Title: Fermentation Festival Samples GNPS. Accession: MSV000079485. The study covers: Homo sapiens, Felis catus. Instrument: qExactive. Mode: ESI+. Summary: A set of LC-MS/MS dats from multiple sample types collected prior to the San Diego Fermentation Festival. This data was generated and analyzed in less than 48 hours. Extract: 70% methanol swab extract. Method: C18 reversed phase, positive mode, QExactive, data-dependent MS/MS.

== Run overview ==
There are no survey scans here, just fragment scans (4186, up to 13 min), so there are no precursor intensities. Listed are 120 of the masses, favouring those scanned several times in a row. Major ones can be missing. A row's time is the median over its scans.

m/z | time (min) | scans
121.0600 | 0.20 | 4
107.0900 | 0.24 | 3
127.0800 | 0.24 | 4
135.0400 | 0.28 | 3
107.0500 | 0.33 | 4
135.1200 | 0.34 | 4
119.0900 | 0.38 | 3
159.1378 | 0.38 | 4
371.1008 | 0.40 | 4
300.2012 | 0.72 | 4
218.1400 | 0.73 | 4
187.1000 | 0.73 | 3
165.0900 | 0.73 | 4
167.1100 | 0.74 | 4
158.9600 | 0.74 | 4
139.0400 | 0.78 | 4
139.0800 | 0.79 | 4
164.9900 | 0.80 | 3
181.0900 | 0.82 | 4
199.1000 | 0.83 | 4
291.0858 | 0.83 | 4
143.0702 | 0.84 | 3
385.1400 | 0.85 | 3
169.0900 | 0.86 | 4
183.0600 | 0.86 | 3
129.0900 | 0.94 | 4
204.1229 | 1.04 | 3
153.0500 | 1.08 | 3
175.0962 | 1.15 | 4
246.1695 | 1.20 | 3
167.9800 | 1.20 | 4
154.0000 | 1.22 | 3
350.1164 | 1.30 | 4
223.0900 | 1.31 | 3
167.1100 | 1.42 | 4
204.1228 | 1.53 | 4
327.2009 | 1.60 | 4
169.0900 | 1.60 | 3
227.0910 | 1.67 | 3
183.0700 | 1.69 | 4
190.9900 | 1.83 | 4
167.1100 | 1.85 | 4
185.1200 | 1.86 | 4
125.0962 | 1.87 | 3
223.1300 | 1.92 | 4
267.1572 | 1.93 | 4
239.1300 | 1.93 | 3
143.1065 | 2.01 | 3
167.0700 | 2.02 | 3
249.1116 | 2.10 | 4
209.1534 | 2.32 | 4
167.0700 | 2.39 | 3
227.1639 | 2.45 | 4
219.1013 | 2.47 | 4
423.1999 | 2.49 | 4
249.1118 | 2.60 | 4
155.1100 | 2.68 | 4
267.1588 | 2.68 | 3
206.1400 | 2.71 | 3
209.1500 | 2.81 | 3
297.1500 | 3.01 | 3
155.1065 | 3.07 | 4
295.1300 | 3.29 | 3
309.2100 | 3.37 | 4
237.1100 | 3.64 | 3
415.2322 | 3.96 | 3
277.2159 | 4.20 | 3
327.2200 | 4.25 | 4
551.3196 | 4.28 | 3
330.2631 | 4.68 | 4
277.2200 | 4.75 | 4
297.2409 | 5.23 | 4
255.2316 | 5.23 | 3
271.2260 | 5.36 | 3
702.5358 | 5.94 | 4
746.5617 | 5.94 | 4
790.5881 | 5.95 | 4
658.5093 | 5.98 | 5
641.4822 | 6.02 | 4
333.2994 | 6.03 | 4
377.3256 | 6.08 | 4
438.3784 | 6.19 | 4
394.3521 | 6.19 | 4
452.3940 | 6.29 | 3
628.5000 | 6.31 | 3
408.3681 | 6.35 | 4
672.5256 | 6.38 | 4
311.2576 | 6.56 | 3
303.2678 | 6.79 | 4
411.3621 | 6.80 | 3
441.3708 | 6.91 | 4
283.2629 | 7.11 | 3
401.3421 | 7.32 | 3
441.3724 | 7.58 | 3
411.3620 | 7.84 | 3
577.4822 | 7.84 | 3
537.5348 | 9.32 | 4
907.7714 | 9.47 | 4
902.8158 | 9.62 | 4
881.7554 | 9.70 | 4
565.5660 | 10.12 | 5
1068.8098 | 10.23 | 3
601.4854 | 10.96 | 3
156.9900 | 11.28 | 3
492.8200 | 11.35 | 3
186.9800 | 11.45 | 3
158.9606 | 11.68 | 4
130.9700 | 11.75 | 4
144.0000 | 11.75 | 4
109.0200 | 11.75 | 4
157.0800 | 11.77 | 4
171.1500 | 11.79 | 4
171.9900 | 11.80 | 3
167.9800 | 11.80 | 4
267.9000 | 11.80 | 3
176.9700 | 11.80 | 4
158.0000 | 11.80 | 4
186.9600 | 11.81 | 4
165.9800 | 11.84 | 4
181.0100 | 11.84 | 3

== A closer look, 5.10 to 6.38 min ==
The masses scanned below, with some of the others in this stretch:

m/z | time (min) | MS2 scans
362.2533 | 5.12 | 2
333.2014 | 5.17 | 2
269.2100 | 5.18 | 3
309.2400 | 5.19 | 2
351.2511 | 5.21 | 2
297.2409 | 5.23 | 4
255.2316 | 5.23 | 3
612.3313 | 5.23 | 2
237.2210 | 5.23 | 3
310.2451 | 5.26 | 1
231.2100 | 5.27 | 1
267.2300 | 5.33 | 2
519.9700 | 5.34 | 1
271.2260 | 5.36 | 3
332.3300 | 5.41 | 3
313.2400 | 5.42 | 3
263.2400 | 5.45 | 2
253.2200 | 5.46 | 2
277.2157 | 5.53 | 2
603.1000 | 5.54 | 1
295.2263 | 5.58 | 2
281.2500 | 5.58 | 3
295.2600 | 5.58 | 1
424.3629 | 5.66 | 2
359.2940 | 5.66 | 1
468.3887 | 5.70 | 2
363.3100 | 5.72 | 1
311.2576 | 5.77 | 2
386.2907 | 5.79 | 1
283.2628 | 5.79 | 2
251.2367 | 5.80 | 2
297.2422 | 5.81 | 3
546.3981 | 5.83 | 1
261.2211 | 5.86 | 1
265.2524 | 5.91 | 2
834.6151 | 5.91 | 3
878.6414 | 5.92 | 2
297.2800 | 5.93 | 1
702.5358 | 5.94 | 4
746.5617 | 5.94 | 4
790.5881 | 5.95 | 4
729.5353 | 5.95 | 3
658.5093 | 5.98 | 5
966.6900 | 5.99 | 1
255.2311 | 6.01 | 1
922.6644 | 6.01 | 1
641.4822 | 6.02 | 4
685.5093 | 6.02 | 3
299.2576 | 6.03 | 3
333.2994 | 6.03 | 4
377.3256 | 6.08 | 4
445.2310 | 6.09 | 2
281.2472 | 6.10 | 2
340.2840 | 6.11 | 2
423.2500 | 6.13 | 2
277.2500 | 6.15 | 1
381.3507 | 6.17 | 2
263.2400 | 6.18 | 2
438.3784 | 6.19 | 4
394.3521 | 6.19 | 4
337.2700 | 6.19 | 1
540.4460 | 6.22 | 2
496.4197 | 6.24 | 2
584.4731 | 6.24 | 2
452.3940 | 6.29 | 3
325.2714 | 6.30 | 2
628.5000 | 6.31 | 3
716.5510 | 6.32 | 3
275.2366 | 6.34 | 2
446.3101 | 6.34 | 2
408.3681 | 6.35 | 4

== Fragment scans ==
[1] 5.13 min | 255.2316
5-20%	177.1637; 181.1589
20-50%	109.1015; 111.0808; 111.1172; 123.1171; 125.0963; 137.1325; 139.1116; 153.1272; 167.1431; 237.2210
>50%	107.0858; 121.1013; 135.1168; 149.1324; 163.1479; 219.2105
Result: C16H30O2, [M+H]+: FA 16:1 or an isomer (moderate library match). Double-bond position and branching are not determined. (fatty acid).
Peak formulas, by exact mass: 107.0858 = C8H11+; 109.1015 = C8H13+; 111.0808 = C7H11O+; 111.1172 = C8H15+; 123.1171 = C9H15+; 125.0963 = C8H13O+; 135.1168 = C10H15+; 137.1325 = C10H17+; 139.1116 = C9H15O+; 153.1272 = C10H17O+; 167.1431 = C11H19O+ loss of C5H12O; 177.1637 = C13H21+; 181.1589 = C12H21O+ loss of C4H10O

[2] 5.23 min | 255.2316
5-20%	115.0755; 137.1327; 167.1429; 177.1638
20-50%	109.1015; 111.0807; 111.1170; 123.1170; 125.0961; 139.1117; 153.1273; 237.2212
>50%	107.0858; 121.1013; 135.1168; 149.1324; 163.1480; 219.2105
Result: Level 3: C16H30O2 | [M+H]+ | FA 16:1 or isomer. The chain is known only by its carbons and double bonds. Compound class: fatty acid.
Peak formulas, by exact mass: 107.0858 = C8H11+; 109.1015 = C8H13+; 111.0807 = C7H11O+; 111.1170 = C8H15+; 115.0755 = C6H11O2+; 123.1170 = C9H15+; 125.0961 = C8H13O+; 135.1168 = C10H15+; 137.1327 = C10H17+; 139.1117 = C9H15O+; 153.1273 = C10H17O+; 167.1429 = C11H19O+ loss of C5H12O; 177.1638 = C13H21+

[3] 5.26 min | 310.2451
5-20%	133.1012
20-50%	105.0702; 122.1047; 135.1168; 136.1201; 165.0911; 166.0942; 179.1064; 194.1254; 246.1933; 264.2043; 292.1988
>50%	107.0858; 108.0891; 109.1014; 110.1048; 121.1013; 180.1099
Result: By mass alone: 109.1014 C8H13+, 107.0858 C8H11+, 105.0702 C8H9+.

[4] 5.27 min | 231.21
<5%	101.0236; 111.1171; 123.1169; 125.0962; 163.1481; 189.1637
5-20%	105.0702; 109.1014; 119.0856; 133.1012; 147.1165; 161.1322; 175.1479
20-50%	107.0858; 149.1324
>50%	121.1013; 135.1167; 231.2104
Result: By mass alone: 163.1481 C12H19+, 161.1322 C12H17+, 149.1324 C11H17+, 147.1165 C11H15+, 135.1167 C10H15+, 133.1012 C10H13+, 123.1169 C9H15+, 119.0856 C9H11+, 109.1014 C8H13+, 107.0858 C8H11+, 105.0702 C8H9+.

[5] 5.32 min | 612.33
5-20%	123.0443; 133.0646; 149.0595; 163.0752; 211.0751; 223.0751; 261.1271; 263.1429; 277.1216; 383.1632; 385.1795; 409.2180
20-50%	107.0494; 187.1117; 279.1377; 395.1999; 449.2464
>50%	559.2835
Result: By mass alone: 123.0443 C7H7O2+, 107.0494 C7H7O+.

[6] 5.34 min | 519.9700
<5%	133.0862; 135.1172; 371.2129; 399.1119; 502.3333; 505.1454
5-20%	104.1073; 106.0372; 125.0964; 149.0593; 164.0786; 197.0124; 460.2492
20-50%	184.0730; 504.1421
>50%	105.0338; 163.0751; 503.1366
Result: By mass alone: 125.0964 C8H13O+, 104.1073 C5H14NO+.

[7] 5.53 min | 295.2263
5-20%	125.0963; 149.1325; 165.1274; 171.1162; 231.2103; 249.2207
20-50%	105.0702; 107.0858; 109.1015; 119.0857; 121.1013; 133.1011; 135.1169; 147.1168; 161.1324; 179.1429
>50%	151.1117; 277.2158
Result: Level 3: C18H30O3 | [M+H]+ | FA 18:3;O or isomer. (fatty acid).
Peak formulas, by exact mass: 105.0702 = C8H9+; 107.0858 = C8H11+; 109.1015 = C8H13+; 119.0857 = C9H11+; 133.1011 = C10H13+; 135.1169 = C10H15+; 147.1168 = C11H15+; 149.1325 = C11H17+; 151.1117 = C10H15O+; 161.1324 = C12H17+; 165.1274 = C11H17O+; 179.1429 = C12H19O+; 231.2103 = C17H27+ loss of CH2O2 + H2O; 249.2207 = C17H29O+ loss of CH2O2; 277.2158 = C18H29O2+ loss of H2O

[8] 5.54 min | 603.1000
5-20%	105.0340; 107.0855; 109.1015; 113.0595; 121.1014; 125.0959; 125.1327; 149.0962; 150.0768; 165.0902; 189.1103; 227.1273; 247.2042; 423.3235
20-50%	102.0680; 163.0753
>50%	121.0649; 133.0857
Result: By mass alone: 149.0962 C10H13O+, 133.0857 C6H13O3+, 125.1327 C9H17+, 125.0959 C8H13O+, 121.0649 C8H9O+, 113.0595 C6H9O2+, 109.1015 C8H13+, 107.0855 C8H11+.

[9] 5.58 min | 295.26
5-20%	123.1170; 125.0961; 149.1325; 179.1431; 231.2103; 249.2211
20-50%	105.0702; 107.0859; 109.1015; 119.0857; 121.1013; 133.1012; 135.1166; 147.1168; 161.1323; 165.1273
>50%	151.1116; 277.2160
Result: No annotation.

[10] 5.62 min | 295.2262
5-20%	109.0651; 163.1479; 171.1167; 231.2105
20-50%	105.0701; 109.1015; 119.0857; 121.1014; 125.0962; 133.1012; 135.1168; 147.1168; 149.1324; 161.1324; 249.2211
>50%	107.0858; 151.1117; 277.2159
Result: Level 3: C18H30O3 | [M+H]+ | FA 18:3;O or isomer. Compound class: fatty acid.
Peak formulas, by exact mass: 105.0701 = C8H9+; 107.0858 = C8H11+; 109.1015 = C8H13+; 119.0857 = C9H11+; 133.1012 = C10H13+; 135.1168 = C10H15+; 147.1168 = C11H15+; 149.1324 = C11H17+; 151.1117 = C10H15O+; 161.1324 = C12H17+; 163.1479 = C12H19+; 231.2105 = C17H27+ loss of CH2O2 + H2O; 249.2211 = C17H29O+ loss of CH2O2; 277.2159 = C18H29O2+ loss of H2O

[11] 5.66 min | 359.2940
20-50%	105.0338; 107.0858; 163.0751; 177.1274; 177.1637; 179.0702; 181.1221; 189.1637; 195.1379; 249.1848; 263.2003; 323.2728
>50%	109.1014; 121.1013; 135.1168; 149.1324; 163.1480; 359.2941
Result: Putatively Lithocholic acid (C24H40O3, [M+H-H2O]+): C(=O)(O)CCC(C)C1CCC2C3CCC4CC(O)CCC4(C)C3CCC12C A positional isomer or stereoisomer could give the same spectrum. (Lipids and lipid-like molecules > Steroids and steroid derivatives).
Peak formulas, by exact mass: 107.0858 = C8H11+; 109.1014 = C8H13+; 135.1168 = C10H15+; 149.1324 = C11H17+; 163.1480 = C12H19+; 177.1274 = C12H17O+; 177.1637 = C13H21+; 181.1221 = C11H17O2+; 189.1637 = C14H21+; 195.1379 = C12H19O2+; 249.1848 = C16H25O2+; 263.2003 = C17H27O2+ loss of C7H12; 323.2728 = C24H35+ loss of 2 H2O; 359.2941 = C24H39O2+ (precursor)

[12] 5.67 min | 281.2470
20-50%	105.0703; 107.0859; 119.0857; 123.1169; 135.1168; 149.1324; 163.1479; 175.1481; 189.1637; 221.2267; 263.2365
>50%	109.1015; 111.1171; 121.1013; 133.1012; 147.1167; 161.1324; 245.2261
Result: Level 3: C18H32O2 | [M+H]+ | FA 18:2 or isomer. The chain is known only by its carbons and double bonds. (fatty acid).
Peak formulas, by exact mass: 105.0703 = C8H9+; 107.0859 = C8H11+; 109.1015 = C8H13+; 111.1171 = C8H15+; 119.0857 = C9H11+; 123.1169 = C9H15+; 133.1012 = C10H13+; 135.1168 = C10H15+; 147.1167 = C11H15+; 149.1324 = C11H17+; 163.1479 = C12H19+; 221.2267 = C16H29+ loss of C2H4O2; 245.2261 = C18H29+ loss of 2 H2O; 263.2365 = C18H31O+ loss of H2O

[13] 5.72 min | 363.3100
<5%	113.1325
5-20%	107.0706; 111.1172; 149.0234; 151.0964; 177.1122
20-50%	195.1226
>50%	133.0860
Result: C20H42O5, seen as [M+H]+. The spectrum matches 3,6,9,12-Tetraoxatetracosan-1-ol, CCCCCCCCCCCCOCCOCCOCCOCCO (MSI level 2). Chain isomers are possible.
Peak formulas, by exact mass: 151.0964 = C6H15O4+; 195.1226 = C8H19O5+

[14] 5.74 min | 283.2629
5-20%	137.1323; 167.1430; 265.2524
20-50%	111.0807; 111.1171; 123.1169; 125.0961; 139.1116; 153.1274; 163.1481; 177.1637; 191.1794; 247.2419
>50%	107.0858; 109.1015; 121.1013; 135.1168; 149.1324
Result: C18H34O2, [M+H]+: FA 18:1 or an isomer (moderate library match). (fatty acid).
Peak formulas, by exact mass: 107.0858 = C8H11+; 109.1015 = C8H13+; 111.0807 = C7H11O+; 111.1171 = C8H15+; 123.1169 = C9H15+; 125.0961 = C8H13O+; 135.1168 = C10H15+; 137.1323 = C10H17+; 139.1116 = C9H15O+; 149.1324 = C11H17+; 153.1274 = C10H17O+; 167.1430 = C11H19O+; 247.2419 = C18H31+ loss of 2 H2O; 265.2524 = C18H33O+ loss of H2O

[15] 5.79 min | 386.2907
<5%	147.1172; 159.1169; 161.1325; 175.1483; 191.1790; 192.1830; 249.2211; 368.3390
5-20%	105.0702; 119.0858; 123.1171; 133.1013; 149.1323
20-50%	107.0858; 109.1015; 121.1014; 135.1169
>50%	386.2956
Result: By mass alone: 161.1325 C12H17+, 159.1169 C12H15+, 149.1323 C11H17+, 147.1172 C11H15+, 135.1169 C10H15+, 133.1013 C10H13+, 123.1171 C9H15+, 119.0858 C9H11+, 109.1015 C8H13+, 107.0858 C8H11+, 105.0702 C8H9+.

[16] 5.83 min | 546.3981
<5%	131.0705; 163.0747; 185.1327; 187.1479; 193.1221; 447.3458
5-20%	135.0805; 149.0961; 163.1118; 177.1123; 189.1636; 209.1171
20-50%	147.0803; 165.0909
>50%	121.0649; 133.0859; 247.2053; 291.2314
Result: By mass alone: 163.1118 C11H15O+, 149.0961 C10H13O+, 135.0805 C9H11O+, 133.0859 C6H13O3+, 121.0649 C8H9O+.

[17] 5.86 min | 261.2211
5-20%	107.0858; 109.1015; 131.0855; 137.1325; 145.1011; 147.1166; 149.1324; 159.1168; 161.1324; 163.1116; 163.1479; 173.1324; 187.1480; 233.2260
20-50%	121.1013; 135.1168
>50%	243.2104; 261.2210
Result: FA 18:3, C18H30O2, [M+H-H2O]+ (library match). Compound class: fatty acid.
Peak formulas, by exact mass: 107.0858 = C8H11+; 109.1015 = C8H13+; 131.0855 = C10H11+; 135.1168 = C10H15+; 137.1325 = C10H17+; 145.1011 = C11H13+; 147.1166 = C11H15+; 149.1324 = C11H17+; 159.1168 = C12H15+; 161.1324 = C12H17+; 163.1116 = C11H15O+ loss of C7H14; 163.1479 = C12H19+ loss of C6H10O; 173.1324 = C13H17+ loss of C5H12O; 187.1480 = C14H19+ loss of C4H10O; 243.2104 = C18H27+ loss of H2O; 261.2210 = C18H29O+ (precursor)

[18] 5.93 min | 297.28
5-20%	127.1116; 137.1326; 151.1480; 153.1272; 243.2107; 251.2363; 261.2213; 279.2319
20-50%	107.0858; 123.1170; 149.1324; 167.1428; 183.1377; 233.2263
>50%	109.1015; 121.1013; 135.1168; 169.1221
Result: By mass alone: 169.1221 C10H17O2+, 167.1428 C11H19O+, 153.1272 C10H17O+, 151.1480 C11H19+, 137.1326 C10H17+, 127.1116 C8H15O+, 123.1170 C9H15+, 109.1015 C8H13+.

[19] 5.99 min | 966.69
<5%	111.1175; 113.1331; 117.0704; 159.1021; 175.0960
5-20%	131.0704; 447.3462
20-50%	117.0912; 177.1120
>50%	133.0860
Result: By mass alone: 133.0860 C6H13O3+, 131.0704 C6H11O3+, 117.0912 C6H13O2+.

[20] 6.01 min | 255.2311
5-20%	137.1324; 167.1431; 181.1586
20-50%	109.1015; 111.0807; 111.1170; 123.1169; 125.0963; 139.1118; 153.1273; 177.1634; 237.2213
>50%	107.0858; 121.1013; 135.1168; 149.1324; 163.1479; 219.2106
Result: C16H30O2, [M+H]+: FA 16:1 or an isomer (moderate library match). Class: fatty acid.
Peak formulas, by exact mass: 107.0858 = C8H11+; 109.1015 = C8H13+; 111.0807 = C7H11O+; 111.1170 = C8H15+; 123.1169 = C9H15+; 125.0963 = C8H13O+; 135.1168 = C10H15+; 137.1324 = C10H17+; 139.1118 = C9H15O+; 153.1273 = C10H17O+; 167.1431 = C11H19O+ loss of C5H12O; 177.1634 = C13H21+; 181.1586 = C12H21O+ loss of C4H10O

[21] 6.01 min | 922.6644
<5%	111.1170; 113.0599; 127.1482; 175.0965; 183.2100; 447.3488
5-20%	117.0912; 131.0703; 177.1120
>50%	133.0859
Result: By mass alone: 133.0859 C6H13O3+, 131.0703 C6H11O3+, 117.0912 C6H13O2+.

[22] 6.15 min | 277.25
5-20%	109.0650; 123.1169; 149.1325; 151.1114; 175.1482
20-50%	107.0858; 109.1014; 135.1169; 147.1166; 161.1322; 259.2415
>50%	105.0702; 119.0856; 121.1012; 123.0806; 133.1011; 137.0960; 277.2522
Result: No annotation.

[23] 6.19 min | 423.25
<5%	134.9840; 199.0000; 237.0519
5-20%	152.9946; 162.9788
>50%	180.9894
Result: No confident match or formula.

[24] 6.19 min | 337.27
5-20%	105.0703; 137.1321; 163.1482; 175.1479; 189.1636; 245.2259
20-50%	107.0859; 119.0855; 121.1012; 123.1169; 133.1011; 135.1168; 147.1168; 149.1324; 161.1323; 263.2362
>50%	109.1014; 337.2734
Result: By mass alone: 137.1321 C10H17+, 135.1168 C10H15+, 133.1011 C10H13+, 123.1169 C9H15+, 119.0855 C9H11+, 109.1014 C8H13+, 107.0859 C8H11+, 105.0703 C8H9+.

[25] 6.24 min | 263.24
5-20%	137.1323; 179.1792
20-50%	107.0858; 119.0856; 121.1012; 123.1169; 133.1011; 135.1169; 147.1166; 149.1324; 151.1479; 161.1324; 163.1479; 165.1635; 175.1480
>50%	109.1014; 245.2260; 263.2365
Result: Unknown.

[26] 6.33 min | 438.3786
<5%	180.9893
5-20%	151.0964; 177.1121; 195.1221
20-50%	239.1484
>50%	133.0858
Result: By mass alone: 151.0964 C6H15O4+, 133.0858 C6H13O3+.

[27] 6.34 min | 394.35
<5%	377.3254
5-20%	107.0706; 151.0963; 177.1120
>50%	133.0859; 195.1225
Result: By mass alone: 151.0963 C6H15O4+, 133.0859 C6H13O3+, 107.0706 C4H11O3+.

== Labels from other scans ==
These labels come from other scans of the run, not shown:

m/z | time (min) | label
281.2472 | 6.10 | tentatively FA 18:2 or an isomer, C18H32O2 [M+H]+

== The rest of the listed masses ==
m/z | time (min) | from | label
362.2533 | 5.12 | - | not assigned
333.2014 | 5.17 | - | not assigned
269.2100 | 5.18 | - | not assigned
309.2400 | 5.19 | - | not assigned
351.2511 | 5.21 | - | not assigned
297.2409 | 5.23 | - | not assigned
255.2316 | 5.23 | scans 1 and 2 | tentatively FA 16:1 or an isomer, C16H30O2 [M+H]+
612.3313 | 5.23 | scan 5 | not assigned
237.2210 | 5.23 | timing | probably [M+H-H2O]+ of the molecule that gives 255.2316 (tentatively FA 16:1 or an isomer)
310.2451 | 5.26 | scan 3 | not assigned
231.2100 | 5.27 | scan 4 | not assigned
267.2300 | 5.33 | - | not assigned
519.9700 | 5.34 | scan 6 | not assigned
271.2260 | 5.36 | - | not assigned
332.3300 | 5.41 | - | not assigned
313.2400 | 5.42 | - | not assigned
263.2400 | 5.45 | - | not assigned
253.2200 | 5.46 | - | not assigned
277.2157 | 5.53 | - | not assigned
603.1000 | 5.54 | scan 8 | not assigned
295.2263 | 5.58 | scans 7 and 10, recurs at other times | tentatively FA 18:3;O or an isomer, C18H30O3 [M+H]+ (perhaps background, or a peak's tail)
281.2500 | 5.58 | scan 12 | tentatively FA 18:2 or an isomer, C18H32O2 [M+H]+
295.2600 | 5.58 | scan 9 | not assigned
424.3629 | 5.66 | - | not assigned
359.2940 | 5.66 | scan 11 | putatively Lithocholic acid, C24H40O3 [M+H-H2O]+
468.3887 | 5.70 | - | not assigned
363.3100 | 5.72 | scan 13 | putatively 3,6,9,12-Tetraoxatetracosan-1-ol or an isomer, C20H42O5 [M+H]+, usually a lab contaminant
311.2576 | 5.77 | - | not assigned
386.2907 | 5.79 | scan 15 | not assigned
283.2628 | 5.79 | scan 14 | tentatively FA 18:1 or an isomer, C18H34O2 [M+H]+
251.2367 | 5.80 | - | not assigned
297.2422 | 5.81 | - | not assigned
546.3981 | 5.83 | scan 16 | not assigned
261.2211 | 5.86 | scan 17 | putatively FA 18:3, C18H30O2 [M+H-H2O]+
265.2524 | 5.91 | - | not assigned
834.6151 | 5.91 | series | likely a PEG-type polymer or detergent, one of a series with steps of C2H4O
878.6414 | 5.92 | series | likely a PEG-type polymer or detergent, one of a series with steps of C2H4O
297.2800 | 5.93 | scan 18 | not assigned
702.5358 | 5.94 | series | likely a PEG-type polymer or detergent, one of a series with steps of C2H4O
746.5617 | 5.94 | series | likely a PEG-type polymer or detergent, one of a series with steps of C2H4O
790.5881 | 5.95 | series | likely a PEG-type polymer or detergent, one of a series with steps of C2H4O
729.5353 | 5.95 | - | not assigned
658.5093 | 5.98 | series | likely a PEG-type polymer or detergent, one of a series with steps of C2H4O
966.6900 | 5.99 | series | likely a PEG-type polymer or detergent, one of a series with steps of C2H4O
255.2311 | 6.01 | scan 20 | tentatively FA 16:1 or an isomer, C16H30O2 [M+H]+
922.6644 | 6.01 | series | likely a PEG-type polymer or detergent, one of a series with steps of C2H4O
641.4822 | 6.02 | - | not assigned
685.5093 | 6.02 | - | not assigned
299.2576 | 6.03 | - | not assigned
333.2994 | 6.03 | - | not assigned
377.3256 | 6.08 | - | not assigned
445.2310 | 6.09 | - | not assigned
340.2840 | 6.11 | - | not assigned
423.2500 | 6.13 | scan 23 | not assigned
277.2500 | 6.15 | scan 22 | not assigned
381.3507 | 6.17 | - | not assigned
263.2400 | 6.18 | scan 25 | not assigned
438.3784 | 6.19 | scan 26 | not assigned
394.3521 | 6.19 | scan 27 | not assigned
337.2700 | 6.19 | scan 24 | not assigned
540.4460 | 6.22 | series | likely a PEG-type polymer or detergent, one of a series with steps of C2H4O
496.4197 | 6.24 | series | likely a PEG-type polymer or detergent, one of a series with steps of C2H4O
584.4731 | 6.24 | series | likely a PEG-type polymer or detergent, one of a series with steps of C2H4O
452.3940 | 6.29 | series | likely a PEG-type polymer or detergent, one of a series with steps of C2H4O
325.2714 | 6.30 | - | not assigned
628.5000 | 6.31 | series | likely a PEG-type polymer or detergent, one of a series with steps of C2H4O
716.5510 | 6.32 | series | likely a PEG-type polymer or detergent, one of a series with steps of C2H4O
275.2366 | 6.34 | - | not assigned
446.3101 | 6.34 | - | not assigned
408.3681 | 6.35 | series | likely a PEG-type polymer or detergent, one of a series with steps of C2H4O

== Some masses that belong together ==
- At 5.23 min, 2 masses probably come from one molecule, tentatively FA 16:1 or an isomer (C16H30O2): 255.2316 [M+H]+ and 237.2210 [M+H-H2O]+.